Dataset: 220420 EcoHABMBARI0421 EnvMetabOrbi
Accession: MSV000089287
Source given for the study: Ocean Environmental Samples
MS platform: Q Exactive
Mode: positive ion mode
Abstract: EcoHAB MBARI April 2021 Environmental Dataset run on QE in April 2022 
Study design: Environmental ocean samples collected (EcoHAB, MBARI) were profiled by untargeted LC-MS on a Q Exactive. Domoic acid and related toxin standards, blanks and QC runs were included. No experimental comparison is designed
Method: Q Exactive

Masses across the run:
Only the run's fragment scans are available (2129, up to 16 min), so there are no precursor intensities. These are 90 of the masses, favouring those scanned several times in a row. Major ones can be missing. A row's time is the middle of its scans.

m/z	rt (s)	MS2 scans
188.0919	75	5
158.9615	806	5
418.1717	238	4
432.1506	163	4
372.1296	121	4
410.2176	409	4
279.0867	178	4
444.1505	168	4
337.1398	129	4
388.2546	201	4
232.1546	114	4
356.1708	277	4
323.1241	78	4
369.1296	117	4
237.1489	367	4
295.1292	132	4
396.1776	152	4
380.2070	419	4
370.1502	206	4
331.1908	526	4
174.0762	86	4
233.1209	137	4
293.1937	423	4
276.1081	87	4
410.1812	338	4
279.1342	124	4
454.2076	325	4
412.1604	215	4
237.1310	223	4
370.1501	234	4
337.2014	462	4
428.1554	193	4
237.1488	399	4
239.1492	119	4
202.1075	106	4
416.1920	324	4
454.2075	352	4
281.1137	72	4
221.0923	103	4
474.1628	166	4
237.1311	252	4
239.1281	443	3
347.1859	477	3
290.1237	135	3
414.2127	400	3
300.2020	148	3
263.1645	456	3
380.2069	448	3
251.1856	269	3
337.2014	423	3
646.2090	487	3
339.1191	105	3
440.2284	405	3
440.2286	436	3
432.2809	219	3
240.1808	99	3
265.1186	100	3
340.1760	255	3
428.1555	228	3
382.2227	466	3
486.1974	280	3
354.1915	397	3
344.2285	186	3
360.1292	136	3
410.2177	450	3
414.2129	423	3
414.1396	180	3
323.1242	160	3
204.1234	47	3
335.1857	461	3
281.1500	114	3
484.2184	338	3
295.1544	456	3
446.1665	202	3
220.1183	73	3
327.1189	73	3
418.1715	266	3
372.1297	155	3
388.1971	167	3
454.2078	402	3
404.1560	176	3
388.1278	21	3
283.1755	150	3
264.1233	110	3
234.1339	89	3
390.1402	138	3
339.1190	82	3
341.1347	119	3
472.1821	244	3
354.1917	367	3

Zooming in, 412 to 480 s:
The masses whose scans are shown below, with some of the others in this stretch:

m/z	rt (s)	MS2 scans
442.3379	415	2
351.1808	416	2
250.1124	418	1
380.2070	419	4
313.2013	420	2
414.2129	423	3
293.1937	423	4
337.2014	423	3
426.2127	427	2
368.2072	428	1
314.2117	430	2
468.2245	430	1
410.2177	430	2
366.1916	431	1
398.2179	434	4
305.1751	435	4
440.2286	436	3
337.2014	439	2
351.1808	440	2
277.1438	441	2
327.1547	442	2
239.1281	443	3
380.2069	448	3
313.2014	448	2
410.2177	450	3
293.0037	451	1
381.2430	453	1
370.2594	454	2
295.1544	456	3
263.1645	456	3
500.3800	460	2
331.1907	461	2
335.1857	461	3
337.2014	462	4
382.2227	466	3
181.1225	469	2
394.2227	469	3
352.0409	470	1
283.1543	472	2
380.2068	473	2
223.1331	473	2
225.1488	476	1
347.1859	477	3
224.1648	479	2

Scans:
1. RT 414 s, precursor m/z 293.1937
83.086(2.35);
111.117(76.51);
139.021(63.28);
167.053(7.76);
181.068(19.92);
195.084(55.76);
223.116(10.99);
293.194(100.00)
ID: Composition C18H29OS+; not identified further.

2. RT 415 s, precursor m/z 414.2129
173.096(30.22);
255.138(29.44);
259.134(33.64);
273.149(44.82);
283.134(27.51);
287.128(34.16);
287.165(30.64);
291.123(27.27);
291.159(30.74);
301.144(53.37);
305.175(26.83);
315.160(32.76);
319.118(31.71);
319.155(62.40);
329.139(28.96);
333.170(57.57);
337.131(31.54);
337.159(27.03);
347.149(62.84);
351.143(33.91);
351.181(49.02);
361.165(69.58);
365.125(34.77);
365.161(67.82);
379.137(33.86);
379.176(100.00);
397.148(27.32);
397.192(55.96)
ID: Fragment formulas: 379.176 C20H27O7+, 361.165 C20H25O6+, 347.149 C19H23O6+, 319.155 C18H23O5+. Likely formula C20H28O8 ([M+NH4]+, ion C20H32NO8+).

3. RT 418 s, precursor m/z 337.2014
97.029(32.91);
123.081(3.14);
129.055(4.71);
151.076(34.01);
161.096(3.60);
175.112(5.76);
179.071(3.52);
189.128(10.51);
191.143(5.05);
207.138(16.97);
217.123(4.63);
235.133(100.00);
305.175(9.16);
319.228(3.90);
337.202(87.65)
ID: Likely formula C19H28O5 ([M+H]+, ion C19H29O5+).

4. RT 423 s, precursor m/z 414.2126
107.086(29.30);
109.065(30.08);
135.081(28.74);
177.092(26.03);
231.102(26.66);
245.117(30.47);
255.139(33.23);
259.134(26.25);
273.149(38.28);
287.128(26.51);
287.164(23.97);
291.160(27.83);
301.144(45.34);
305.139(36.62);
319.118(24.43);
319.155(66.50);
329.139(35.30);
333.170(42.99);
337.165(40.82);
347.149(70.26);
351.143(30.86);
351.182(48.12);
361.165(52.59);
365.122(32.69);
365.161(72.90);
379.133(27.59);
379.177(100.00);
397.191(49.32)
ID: Likely formula C20H28O8 ([M+NH4]+, ion C20H32NO8+).

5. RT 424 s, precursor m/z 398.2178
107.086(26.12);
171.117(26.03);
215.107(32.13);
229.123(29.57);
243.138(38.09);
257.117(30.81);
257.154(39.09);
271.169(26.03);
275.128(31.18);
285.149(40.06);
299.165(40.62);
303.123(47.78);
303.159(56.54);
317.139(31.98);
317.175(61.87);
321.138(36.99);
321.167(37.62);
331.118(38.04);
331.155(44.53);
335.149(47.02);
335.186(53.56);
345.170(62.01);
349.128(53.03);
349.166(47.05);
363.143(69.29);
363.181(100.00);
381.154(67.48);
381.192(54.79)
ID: Likely formula C20H28O7 ([M+NH4]+, ion C20H32NO7+).

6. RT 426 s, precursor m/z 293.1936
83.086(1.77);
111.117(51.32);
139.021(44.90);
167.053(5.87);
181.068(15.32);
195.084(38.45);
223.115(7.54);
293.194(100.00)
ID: Composition C18H29OS+; not identified further.

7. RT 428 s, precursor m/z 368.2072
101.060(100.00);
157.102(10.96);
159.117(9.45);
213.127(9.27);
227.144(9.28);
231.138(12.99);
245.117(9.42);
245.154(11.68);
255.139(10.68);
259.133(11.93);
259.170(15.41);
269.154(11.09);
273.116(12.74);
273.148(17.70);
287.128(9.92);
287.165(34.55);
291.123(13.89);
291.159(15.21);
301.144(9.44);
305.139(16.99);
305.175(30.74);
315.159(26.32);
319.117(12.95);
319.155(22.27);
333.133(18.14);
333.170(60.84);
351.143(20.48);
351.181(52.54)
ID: Likely formula C19H26O6 ([M+NH4]+, ion C19H30NO6+).

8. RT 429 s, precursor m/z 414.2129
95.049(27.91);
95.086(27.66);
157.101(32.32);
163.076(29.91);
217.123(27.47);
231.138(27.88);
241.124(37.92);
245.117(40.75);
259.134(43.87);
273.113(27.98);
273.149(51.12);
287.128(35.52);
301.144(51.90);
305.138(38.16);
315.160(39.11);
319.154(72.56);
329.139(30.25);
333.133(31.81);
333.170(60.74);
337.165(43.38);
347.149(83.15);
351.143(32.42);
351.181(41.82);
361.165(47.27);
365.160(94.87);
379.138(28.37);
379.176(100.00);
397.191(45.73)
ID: Likely formula C20H28O8 ([M+NH4]+, ion C20H32NO8+).

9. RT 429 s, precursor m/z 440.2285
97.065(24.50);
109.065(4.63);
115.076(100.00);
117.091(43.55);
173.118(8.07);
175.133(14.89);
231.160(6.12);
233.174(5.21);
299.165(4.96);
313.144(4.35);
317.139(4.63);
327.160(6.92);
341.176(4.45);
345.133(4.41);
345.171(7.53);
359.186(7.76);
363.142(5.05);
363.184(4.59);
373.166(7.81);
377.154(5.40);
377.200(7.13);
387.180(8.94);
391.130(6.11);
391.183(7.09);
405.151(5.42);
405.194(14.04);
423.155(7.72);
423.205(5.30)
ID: Likely formula C22H30O8 ([M+NH4]+, ion C22H34NO8+).

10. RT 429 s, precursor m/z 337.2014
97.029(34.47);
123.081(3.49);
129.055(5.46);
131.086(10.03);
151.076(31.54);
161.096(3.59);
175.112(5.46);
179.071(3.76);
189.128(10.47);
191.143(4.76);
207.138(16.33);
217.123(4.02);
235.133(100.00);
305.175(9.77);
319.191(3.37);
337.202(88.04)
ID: Assigned product ions: 235.133 C14H19O3+, 207.138 C13H19O2+, 151.076 C9H11O2+, 97.029 C5H5O2+. Likely formula C19H28O5 ([M+H]+, ion C19H29O5+).

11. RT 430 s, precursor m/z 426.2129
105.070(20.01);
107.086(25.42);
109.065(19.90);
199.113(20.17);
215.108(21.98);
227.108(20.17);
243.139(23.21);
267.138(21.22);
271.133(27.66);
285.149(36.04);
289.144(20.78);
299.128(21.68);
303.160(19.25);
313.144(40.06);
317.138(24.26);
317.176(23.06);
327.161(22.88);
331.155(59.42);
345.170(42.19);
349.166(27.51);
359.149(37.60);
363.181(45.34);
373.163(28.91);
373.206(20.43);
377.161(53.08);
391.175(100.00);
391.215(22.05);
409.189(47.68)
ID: Assigned ions: 391.175 C21H27O7+, 377.161 C20H25O7+, 363.181 C20H27O6+, 345.170 C20H25O5+, 331.155 C19H23O5+, 313.144 C19H21O4+. Likely formula C21H28O8 ([M+NH4]+, ion C21H32NO8+).

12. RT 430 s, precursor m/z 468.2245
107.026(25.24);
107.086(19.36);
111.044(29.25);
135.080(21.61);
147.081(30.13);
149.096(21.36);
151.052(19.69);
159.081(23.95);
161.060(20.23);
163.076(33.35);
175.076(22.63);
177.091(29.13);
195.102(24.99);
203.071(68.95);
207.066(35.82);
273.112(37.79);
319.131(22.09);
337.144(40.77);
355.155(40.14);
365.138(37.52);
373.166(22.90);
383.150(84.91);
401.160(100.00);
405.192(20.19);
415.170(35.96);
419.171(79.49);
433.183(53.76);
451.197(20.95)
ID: Likely formula C23H30O9 ([M+NH4]+, ion C23H34NO9+).

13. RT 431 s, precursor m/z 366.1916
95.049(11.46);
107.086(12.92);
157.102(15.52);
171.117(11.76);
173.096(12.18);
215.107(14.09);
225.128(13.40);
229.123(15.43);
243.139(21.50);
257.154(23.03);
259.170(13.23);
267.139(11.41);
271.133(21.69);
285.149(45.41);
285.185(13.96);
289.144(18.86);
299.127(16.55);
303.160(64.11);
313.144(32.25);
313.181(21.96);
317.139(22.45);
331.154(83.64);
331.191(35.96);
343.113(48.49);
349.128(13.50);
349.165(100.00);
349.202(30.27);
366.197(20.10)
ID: Likely formula C19H24O6 ([M+NH4]+, ion C19H28NO6+).

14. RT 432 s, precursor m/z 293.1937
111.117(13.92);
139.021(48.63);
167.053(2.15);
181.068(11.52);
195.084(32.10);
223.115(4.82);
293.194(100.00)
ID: Assigned product ions: 195.084 C11H15OS+, 139.021 C7H7OS+. Composition C18H29OS+; not identified further.

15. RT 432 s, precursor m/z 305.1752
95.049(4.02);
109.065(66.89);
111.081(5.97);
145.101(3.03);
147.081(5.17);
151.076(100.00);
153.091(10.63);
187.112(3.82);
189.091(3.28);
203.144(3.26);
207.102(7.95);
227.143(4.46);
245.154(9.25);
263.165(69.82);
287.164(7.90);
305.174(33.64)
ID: Assigned product ions: 263.165 C16H23O3+, 245.154 C16H21O2+, 207.102 C12H15O3+, 153.091 C9H13O2+, 151.076 C9H11O2+, 109.065 C7H9O+. Composition C18H25O4+; not identified further.

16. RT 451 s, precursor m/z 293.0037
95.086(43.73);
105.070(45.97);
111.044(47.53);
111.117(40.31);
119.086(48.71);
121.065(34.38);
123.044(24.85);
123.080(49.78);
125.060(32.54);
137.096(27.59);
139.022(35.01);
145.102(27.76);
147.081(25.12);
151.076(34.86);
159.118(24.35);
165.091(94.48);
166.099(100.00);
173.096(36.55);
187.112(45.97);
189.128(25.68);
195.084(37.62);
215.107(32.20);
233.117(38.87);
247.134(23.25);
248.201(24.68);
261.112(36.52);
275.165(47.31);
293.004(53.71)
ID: No formula scored well. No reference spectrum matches.

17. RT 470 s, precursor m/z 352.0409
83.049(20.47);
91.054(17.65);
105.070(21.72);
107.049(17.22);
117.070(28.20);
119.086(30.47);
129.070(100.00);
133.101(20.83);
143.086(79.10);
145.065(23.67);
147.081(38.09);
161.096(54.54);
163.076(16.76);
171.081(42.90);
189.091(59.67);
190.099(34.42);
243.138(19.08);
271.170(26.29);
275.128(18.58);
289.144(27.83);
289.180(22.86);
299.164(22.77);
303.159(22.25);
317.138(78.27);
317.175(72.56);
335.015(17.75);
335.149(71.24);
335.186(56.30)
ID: Losses from the precursor: NH3 to 335.015. Fragments with one fitting formula: 143.086 C11H11+, 129.070 C10H9+, 119.086 C9H11+, 117.070 C9H9+, 105.070 C8H9+. No formula scored well. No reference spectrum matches.

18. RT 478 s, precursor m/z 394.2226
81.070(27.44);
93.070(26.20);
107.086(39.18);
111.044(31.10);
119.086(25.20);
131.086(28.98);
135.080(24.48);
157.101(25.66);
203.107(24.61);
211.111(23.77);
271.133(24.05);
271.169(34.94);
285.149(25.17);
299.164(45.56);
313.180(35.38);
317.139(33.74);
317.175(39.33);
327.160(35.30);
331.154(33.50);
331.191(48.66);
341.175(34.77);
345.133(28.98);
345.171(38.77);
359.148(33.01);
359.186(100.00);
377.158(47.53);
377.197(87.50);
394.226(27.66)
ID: Assigned product ions: 377.197 C21H29O6+, 359.186 C21H27O5+, 331.191 C20H27O4+, 299.164 C19H23O3+. Likely formula C21H28O6 ([M+NH4]+, ion C21H32NO6+).

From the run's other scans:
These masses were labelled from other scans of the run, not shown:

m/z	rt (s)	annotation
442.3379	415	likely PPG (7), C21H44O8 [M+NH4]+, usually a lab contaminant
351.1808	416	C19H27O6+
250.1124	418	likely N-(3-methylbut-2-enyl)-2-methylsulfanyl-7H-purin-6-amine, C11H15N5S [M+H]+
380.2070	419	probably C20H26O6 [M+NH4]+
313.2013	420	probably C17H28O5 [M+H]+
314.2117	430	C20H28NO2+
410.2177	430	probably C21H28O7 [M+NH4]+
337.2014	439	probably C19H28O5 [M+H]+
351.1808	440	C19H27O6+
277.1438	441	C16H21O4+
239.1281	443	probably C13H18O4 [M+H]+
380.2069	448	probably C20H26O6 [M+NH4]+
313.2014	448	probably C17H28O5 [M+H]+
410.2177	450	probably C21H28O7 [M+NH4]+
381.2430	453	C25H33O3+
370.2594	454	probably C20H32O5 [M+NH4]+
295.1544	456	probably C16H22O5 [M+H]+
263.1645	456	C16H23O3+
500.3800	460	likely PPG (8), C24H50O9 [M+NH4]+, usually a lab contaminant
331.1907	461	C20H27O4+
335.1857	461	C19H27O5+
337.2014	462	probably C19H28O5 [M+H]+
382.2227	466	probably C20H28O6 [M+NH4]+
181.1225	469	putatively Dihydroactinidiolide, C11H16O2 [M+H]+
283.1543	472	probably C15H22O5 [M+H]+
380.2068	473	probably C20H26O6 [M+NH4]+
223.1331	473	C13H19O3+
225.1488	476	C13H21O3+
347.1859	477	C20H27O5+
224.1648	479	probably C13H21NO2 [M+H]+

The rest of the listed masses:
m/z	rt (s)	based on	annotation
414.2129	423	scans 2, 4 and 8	probably C20H28O8 [M+NH4]+
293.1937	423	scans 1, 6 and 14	C18H29OS+
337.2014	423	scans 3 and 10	probably C19H28O5 [M+H]+
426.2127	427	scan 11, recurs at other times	probably C21H28O8 [M+NH4]+ (perhaps background, or a peak's tail)
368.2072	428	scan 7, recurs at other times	probably C19H26O6 [M+NH4]+ (perhaps background, or a peak's tail)
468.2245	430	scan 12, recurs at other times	probably C23H30O9 [M+NH4]+ (perhaps background, or a peak's tail)
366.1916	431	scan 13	probably C19H24O6 [M+NH4]+
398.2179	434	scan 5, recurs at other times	probably C20H28O7 [M+NH4]+ (perhaps background, or a peak's tail)
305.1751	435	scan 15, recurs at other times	C18H25O4+ (perhaps background, or a peak's tail)
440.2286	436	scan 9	probably C22H30O8 [M+NH4]+
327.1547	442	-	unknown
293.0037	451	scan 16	unknown
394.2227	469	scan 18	probably C21H28O6 [M+NH4]+
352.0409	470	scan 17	unknown